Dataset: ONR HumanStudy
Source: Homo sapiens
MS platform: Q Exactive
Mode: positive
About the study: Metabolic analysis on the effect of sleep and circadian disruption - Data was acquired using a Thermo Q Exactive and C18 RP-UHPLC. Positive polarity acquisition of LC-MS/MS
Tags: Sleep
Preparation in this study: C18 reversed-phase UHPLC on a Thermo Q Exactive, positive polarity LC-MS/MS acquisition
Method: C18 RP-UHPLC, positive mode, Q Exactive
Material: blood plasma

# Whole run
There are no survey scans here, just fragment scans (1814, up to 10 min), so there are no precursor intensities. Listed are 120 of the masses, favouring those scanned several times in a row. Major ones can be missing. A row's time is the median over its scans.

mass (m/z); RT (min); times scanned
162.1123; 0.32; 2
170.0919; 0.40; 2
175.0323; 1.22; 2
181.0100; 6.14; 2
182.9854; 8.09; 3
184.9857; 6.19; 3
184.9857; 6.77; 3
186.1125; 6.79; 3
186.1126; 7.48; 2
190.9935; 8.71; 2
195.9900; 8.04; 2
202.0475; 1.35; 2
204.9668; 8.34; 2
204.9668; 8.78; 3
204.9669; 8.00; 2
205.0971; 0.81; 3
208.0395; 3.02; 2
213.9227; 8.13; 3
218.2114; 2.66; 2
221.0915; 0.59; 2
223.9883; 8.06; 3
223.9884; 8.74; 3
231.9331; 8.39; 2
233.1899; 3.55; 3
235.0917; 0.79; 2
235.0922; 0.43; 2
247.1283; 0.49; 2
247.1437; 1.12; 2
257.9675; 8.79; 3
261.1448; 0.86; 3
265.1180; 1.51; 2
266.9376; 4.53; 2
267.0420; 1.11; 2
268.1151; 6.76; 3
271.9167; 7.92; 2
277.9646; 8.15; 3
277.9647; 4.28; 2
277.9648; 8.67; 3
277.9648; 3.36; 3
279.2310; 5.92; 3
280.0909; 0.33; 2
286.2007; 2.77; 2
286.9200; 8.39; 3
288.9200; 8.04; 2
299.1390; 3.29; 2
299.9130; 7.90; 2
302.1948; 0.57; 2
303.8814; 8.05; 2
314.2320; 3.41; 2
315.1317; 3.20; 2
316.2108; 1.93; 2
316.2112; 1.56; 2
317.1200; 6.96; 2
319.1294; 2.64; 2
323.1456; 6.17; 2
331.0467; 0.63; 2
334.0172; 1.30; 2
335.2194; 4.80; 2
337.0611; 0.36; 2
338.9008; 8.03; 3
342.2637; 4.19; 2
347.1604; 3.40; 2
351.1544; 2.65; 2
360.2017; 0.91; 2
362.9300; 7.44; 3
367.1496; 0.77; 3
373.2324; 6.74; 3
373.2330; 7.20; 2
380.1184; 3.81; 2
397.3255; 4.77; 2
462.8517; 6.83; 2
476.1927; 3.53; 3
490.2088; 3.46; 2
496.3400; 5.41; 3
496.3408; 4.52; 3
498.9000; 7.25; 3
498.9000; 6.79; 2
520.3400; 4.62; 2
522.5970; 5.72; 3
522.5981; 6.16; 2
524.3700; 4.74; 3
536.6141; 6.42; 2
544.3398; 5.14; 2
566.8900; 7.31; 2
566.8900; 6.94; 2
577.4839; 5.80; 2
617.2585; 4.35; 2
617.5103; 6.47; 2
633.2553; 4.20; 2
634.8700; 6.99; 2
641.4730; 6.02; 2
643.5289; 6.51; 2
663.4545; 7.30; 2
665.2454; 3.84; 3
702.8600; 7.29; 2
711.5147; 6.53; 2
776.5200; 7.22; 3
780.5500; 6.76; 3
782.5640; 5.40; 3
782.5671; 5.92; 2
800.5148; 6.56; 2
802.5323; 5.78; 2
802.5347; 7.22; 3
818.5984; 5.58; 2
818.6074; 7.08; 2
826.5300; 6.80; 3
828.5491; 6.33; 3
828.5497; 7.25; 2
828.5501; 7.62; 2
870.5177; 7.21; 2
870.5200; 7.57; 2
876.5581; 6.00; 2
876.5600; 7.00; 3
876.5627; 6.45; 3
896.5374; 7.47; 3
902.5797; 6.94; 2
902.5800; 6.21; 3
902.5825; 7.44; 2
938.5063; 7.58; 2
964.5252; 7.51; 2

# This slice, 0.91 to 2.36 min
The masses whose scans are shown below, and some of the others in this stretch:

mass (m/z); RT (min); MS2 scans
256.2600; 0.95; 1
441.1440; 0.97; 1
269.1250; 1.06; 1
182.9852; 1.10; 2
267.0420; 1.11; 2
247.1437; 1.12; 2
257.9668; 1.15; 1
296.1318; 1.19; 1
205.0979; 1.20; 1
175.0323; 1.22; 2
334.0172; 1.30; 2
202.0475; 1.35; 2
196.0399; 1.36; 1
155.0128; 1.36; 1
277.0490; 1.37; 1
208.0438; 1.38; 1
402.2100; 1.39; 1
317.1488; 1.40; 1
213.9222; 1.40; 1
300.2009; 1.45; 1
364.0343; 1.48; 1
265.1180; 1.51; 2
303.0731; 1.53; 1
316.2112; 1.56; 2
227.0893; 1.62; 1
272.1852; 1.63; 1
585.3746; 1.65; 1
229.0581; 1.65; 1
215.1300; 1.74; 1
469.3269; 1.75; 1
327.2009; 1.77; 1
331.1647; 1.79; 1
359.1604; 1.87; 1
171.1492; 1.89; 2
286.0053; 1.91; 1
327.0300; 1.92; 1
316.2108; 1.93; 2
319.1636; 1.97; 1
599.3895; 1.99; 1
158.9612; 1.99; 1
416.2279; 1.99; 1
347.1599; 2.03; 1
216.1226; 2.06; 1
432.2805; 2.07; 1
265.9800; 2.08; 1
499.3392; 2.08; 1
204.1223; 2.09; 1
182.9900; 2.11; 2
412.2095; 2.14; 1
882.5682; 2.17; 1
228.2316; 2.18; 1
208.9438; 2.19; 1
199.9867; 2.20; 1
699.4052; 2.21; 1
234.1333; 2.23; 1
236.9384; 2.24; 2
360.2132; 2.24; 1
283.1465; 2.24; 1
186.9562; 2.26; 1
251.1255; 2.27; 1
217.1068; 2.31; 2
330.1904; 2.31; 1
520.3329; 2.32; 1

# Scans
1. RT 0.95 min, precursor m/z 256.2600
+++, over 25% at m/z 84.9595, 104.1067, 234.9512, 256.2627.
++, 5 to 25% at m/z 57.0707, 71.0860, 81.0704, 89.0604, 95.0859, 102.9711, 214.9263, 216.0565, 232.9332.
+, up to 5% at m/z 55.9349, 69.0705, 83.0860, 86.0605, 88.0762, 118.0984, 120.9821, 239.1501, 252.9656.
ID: No formula scored well. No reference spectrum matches.

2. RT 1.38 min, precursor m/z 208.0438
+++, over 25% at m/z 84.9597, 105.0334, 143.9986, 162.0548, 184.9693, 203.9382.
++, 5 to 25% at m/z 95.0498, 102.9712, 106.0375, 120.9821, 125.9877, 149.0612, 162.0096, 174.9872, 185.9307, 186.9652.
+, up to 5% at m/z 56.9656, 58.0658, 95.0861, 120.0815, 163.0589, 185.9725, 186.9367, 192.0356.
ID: Likely inorganic or metal-containing ion.

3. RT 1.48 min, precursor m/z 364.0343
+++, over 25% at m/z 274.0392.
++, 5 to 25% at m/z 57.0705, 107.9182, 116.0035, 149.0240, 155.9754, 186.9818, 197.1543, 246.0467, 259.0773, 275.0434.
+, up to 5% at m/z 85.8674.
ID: By mass alone: 57.0705 C4H9+. No formula scored well. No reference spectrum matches.

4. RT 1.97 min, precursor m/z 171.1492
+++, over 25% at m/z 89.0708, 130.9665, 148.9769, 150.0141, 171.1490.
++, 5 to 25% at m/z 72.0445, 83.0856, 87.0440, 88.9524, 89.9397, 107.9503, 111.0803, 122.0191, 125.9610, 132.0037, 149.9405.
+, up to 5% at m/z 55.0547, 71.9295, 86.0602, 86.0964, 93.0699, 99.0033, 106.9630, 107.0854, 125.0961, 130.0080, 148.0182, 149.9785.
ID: Tentative composition C9H19N2O+. This scan alone may not settle the call. Some main peaks are unassigned, so the spectrum may be mixed.

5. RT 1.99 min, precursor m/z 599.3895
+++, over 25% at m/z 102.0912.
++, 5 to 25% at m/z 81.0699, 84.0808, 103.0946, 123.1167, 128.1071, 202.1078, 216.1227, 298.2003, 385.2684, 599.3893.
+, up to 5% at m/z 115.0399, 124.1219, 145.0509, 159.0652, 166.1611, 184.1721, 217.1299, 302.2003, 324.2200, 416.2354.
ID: By mass alone: 123.1167 C9H15+, 84.0808 C5H10N+, 81.0699 C6H9+. No formula scored well. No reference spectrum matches.

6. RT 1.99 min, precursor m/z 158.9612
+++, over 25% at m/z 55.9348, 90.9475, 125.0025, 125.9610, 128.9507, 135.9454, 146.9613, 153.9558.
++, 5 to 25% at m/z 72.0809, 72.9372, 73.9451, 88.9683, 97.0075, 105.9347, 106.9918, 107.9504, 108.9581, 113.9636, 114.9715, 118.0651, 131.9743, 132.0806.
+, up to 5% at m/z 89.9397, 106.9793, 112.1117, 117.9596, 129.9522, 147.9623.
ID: Likely inorganic or metal-containing ion.

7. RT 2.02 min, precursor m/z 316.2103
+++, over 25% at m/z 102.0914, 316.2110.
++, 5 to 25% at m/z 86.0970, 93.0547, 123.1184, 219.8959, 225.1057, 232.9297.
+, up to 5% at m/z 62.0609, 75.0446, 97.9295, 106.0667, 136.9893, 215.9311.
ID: Ion C16H30NO5+, likely [M+H]+ of C16H29NO5; structure open. This scan alone may not settle the call.
Annotated peaks: 62.0609: C2H8NO+; 75.0446: C3H7O2+; 86.0970: C5H12N+; 93.0547: C3H9O3+; 102.0914: C5H12NO+; 316.2110: precursor

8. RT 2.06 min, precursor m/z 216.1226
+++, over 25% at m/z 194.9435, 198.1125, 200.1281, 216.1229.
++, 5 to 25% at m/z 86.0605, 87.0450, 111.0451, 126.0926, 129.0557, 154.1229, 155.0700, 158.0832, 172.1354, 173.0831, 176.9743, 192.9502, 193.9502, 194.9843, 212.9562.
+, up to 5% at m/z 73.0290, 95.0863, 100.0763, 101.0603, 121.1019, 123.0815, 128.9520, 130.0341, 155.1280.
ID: Tentative composition C10H18NO4+. This scan alone may not settle the call.

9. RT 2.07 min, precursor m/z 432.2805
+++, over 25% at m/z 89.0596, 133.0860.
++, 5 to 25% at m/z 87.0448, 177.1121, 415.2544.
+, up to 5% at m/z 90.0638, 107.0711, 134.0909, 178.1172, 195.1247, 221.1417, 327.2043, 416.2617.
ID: [M+NH4]+ of C18H38O10, probably Nonaethylene glycol, OCCOCCOCCOCCOCCOCCOCCOCCOCCO.
Chance of each structure for C18H38O10 [M+NH4]+: Nonaethylene glycol, OCCOCCOCCOCCOCCOCCOCCOCCOCCO (0.88); something else (0.12)
Annotated peaks: 87.0448: C4H7O2+; 89.0596: C4H9O2+; 133.0860: C6H13O3+; 177.1121: C8H17O4+; 415.2544: C18H39O10+ loss of NH3

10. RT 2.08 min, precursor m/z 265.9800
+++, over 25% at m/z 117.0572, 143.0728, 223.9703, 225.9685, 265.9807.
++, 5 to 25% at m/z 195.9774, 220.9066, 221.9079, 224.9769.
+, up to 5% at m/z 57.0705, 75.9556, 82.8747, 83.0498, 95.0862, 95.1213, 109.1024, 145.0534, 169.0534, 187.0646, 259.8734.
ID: Tentative composition C11H9BrNO2+.
Annotated peaks: 117.0572: C8H7N+•; 143.0728: C10H9N+•; 223.9703: C9H7BrNO+ loss of C2H2O; 224.9769: C9H8BrNO+•; 265.9807: precursor

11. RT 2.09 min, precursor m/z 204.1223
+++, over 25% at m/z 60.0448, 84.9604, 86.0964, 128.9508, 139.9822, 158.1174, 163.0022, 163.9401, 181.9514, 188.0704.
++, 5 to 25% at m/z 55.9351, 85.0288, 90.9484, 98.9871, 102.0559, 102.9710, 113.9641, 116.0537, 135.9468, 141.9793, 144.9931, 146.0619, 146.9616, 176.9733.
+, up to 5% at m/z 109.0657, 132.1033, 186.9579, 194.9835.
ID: Tentative composition C9H18NO4+. Another ion of the same compound would help confirm this. Some main peaks are unassigned, so the spectrum may be mixed.

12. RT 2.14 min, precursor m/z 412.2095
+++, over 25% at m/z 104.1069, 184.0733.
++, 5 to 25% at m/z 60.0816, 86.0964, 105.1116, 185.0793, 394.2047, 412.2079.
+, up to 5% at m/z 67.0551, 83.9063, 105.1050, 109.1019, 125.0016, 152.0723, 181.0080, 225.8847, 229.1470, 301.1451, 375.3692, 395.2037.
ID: Tentatively the lipid LPC 9:1;O (C17H34NO8P, [M+H]+).
Annotated peaks: 60.0816: C3H10N+; 86.0964: C5H12N+; 104.1069: C5H14NO+; 184.0733: C5H15NO4P+; 412.2079: precursor

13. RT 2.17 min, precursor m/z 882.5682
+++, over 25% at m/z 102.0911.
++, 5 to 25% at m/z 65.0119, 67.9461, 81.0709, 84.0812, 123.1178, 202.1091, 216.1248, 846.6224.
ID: By mass alone: 123.1178 C9H15+, 84.0812 C5H10N+, 81.0709 C6H9+. No formula scored well. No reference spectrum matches.

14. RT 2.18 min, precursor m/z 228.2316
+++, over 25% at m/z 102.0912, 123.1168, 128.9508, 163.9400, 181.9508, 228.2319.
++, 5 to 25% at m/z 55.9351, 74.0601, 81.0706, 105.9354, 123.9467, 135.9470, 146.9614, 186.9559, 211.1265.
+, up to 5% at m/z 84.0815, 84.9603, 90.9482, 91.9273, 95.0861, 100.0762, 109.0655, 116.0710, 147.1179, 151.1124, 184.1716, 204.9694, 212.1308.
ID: Tentative composition C14H30NO+. This scan alone may not settle the call.

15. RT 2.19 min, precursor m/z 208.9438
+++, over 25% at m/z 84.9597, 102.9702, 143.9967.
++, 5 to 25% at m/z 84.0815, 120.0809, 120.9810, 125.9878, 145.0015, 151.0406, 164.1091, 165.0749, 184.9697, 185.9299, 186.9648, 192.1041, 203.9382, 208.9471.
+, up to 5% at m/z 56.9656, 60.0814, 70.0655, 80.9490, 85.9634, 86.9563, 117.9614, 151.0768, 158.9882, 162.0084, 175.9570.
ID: Likely inorganic or metal-containing ion.

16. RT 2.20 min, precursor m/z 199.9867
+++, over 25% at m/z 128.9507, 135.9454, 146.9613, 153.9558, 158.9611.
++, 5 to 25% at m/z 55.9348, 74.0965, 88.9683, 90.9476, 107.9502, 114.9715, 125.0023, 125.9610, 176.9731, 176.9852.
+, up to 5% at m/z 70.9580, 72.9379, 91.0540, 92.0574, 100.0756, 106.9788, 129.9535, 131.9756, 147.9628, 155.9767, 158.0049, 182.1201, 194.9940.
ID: Likely inorganic or metal-containing ion.

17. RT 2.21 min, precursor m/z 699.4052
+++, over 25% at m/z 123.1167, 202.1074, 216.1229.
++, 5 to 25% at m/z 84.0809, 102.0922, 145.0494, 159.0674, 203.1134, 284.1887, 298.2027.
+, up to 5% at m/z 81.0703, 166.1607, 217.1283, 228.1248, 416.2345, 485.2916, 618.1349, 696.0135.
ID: By mass alone: 123.1167 C9H15+, 102.0922 C5H12NO+, 84.0809 C5H10N+. Commonly read as 84.0809 (lysine or pipecolate immonium), though other structures fit. No formula scored well. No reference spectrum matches.

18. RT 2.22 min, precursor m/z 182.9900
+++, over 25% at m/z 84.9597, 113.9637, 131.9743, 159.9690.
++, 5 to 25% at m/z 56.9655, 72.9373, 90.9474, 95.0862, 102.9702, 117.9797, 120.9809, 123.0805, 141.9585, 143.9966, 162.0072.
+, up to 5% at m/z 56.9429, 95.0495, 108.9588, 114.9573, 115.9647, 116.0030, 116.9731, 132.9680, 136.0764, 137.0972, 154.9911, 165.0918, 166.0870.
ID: Likely inorganic or metal-containing ion.

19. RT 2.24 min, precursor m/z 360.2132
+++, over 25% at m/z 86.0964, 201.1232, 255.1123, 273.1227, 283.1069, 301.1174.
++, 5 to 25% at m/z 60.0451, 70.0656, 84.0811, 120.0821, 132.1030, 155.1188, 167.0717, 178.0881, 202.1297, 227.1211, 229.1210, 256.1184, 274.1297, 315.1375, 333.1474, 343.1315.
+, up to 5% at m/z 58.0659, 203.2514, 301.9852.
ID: Composition C16H30N3O6+; not identified further. This scan alone may not settle the call.

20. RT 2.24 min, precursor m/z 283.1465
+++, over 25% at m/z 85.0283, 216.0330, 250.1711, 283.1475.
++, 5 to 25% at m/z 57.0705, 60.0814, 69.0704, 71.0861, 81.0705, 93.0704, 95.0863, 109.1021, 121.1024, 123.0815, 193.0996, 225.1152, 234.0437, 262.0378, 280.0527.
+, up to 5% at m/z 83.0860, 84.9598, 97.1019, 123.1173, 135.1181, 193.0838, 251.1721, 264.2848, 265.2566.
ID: By mass alone: 109.1021 C8H13+, 95.0863 C7H11+, 93.0704 C7H9+, 85.0283 C4H5O2+, 81.0705 C6H9+, 71.0861 C5H11+, 69.0704 C5H9+, 60.0814 C3H10N+, 57.0705 C4H9+. Commonly read as 85.0283 (the acylcarnitine marker), though other structures fit. No formula scored well. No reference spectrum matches.

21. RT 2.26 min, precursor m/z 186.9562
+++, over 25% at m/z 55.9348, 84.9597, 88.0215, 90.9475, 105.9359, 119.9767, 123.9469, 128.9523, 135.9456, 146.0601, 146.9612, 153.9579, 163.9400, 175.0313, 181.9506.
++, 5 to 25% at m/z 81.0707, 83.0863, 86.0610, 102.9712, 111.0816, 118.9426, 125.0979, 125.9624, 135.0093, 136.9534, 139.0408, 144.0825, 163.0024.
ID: Likely inorganic or metal-containing ion.

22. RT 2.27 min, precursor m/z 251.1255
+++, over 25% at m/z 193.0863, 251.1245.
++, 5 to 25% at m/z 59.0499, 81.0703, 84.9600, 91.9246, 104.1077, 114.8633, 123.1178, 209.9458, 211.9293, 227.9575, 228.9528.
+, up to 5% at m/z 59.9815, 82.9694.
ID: Tentative composition C12H20NaO4+.

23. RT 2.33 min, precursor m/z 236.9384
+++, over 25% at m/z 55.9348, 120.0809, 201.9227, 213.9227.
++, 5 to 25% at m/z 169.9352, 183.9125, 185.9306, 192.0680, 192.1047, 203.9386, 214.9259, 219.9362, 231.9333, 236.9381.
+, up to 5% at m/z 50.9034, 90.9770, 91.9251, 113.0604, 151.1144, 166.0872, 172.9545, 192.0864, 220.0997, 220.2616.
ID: Likely inorganic or metal-containing ion.

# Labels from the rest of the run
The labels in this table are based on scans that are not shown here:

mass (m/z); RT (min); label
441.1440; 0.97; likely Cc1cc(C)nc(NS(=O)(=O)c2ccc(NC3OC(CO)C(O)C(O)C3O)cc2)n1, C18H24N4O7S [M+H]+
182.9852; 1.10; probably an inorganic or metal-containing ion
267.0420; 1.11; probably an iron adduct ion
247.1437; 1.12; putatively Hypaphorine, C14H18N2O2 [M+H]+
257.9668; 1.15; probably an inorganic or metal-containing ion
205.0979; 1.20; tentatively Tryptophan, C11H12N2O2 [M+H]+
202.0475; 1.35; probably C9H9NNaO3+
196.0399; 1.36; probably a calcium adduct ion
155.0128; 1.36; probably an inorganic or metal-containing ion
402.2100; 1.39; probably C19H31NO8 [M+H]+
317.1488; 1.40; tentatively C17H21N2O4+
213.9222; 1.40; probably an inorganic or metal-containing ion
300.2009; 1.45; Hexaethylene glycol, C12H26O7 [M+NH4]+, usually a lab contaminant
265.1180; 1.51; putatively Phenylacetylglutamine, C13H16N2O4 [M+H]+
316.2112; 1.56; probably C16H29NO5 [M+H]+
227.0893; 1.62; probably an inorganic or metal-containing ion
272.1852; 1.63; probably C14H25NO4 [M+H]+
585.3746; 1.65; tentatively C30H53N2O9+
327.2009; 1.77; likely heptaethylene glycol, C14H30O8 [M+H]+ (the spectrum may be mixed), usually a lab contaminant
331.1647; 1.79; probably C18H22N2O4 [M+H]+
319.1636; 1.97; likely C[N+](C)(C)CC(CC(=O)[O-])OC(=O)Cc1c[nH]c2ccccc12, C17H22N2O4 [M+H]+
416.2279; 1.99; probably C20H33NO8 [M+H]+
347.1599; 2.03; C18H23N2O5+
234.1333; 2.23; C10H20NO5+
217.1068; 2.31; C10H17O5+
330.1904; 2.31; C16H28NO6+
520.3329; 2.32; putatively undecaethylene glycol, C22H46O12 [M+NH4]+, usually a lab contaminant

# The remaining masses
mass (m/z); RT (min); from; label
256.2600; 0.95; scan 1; not assigned
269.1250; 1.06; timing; probably [M+Na]+ of the molecule that gives 247.1437 (putatively Hypaphorine)
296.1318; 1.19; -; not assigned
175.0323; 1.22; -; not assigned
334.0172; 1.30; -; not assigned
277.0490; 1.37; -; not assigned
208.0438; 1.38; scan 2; probably an inorganic or metal-containing ion
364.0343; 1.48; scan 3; not assigned
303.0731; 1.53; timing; probably [M+K]+ of the molecule that gives 265.1180 (putatively Phenylacetylglutamine)
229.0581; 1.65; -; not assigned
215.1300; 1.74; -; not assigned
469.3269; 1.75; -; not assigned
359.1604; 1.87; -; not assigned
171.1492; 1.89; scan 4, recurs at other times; tentatively C9H19N2O+ (the spectrum may be mixed) (perhaps background, or a peak's tail)
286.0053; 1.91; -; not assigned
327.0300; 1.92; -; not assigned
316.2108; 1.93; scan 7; probably C16H29NO5 [M+H]+
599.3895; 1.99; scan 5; not assigned
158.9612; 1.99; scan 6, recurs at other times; probably an inorganic or metal-containing ion (perhaps background, or a peak's tail)
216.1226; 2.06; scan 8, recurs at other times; tentatively C10H18NO4+ (perhaps background, or a peak's tail)
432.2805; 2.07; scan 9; likely Nonaethylene glycol, C18H38O10 [M+NH4]+, usually a lab contaminant
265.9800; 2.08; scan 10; tentatively C11H9BrNO2+
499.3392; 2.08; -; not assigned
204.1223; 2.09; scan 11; tentatively C9H18NO4+ (the spectrum may be mixed)
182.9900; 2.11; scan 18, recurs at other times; probably an inorganic or metal-containing ion (perhaps background, or a peak's tail)
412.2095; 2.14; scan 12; tentatively LPC 9:1;O, C17H34NO8P [M+H]+
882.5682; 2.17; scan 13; not assigned
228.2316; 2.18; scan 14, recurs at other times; tentatively C14H30NO+ (perhaps background, or a peak's tail)
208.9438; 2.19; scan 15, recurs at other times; probably an inorganic or metal-containing ion (perhaps background, or a peak's tail)
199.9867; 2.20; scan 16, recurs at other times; probably an inorganic or metal-containing ion (perhaps background, or a peak's tail)
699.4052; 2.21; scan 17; not assigned
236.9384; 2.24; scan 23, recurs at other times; probably an inorganic or metal-containing ion (perhaps background, or a peak's tail)
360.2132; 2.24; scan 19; probably C16H30N3O6+
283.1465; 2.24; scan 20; not assigned
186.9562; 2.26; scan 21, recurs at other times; probably an inorganic or metal-containing ion (perhaps background, or a peak's tail)
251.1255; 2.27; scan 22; tentatively C12H20NaO4+

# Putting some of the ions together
- At 1.12 min, 2 masses probably come from one molecule, putatively Hypaphorine (C14H18N2O2): 247.1437 [M+H]+ and 269.1250 [M+Na]+.
- At 1.51 min, 2 masses probably come from one molecule, putatively Phenylacetylglutamine (C13H16N2O4): 265.1180 [M+H]+ and 303.0731 [M+K]+.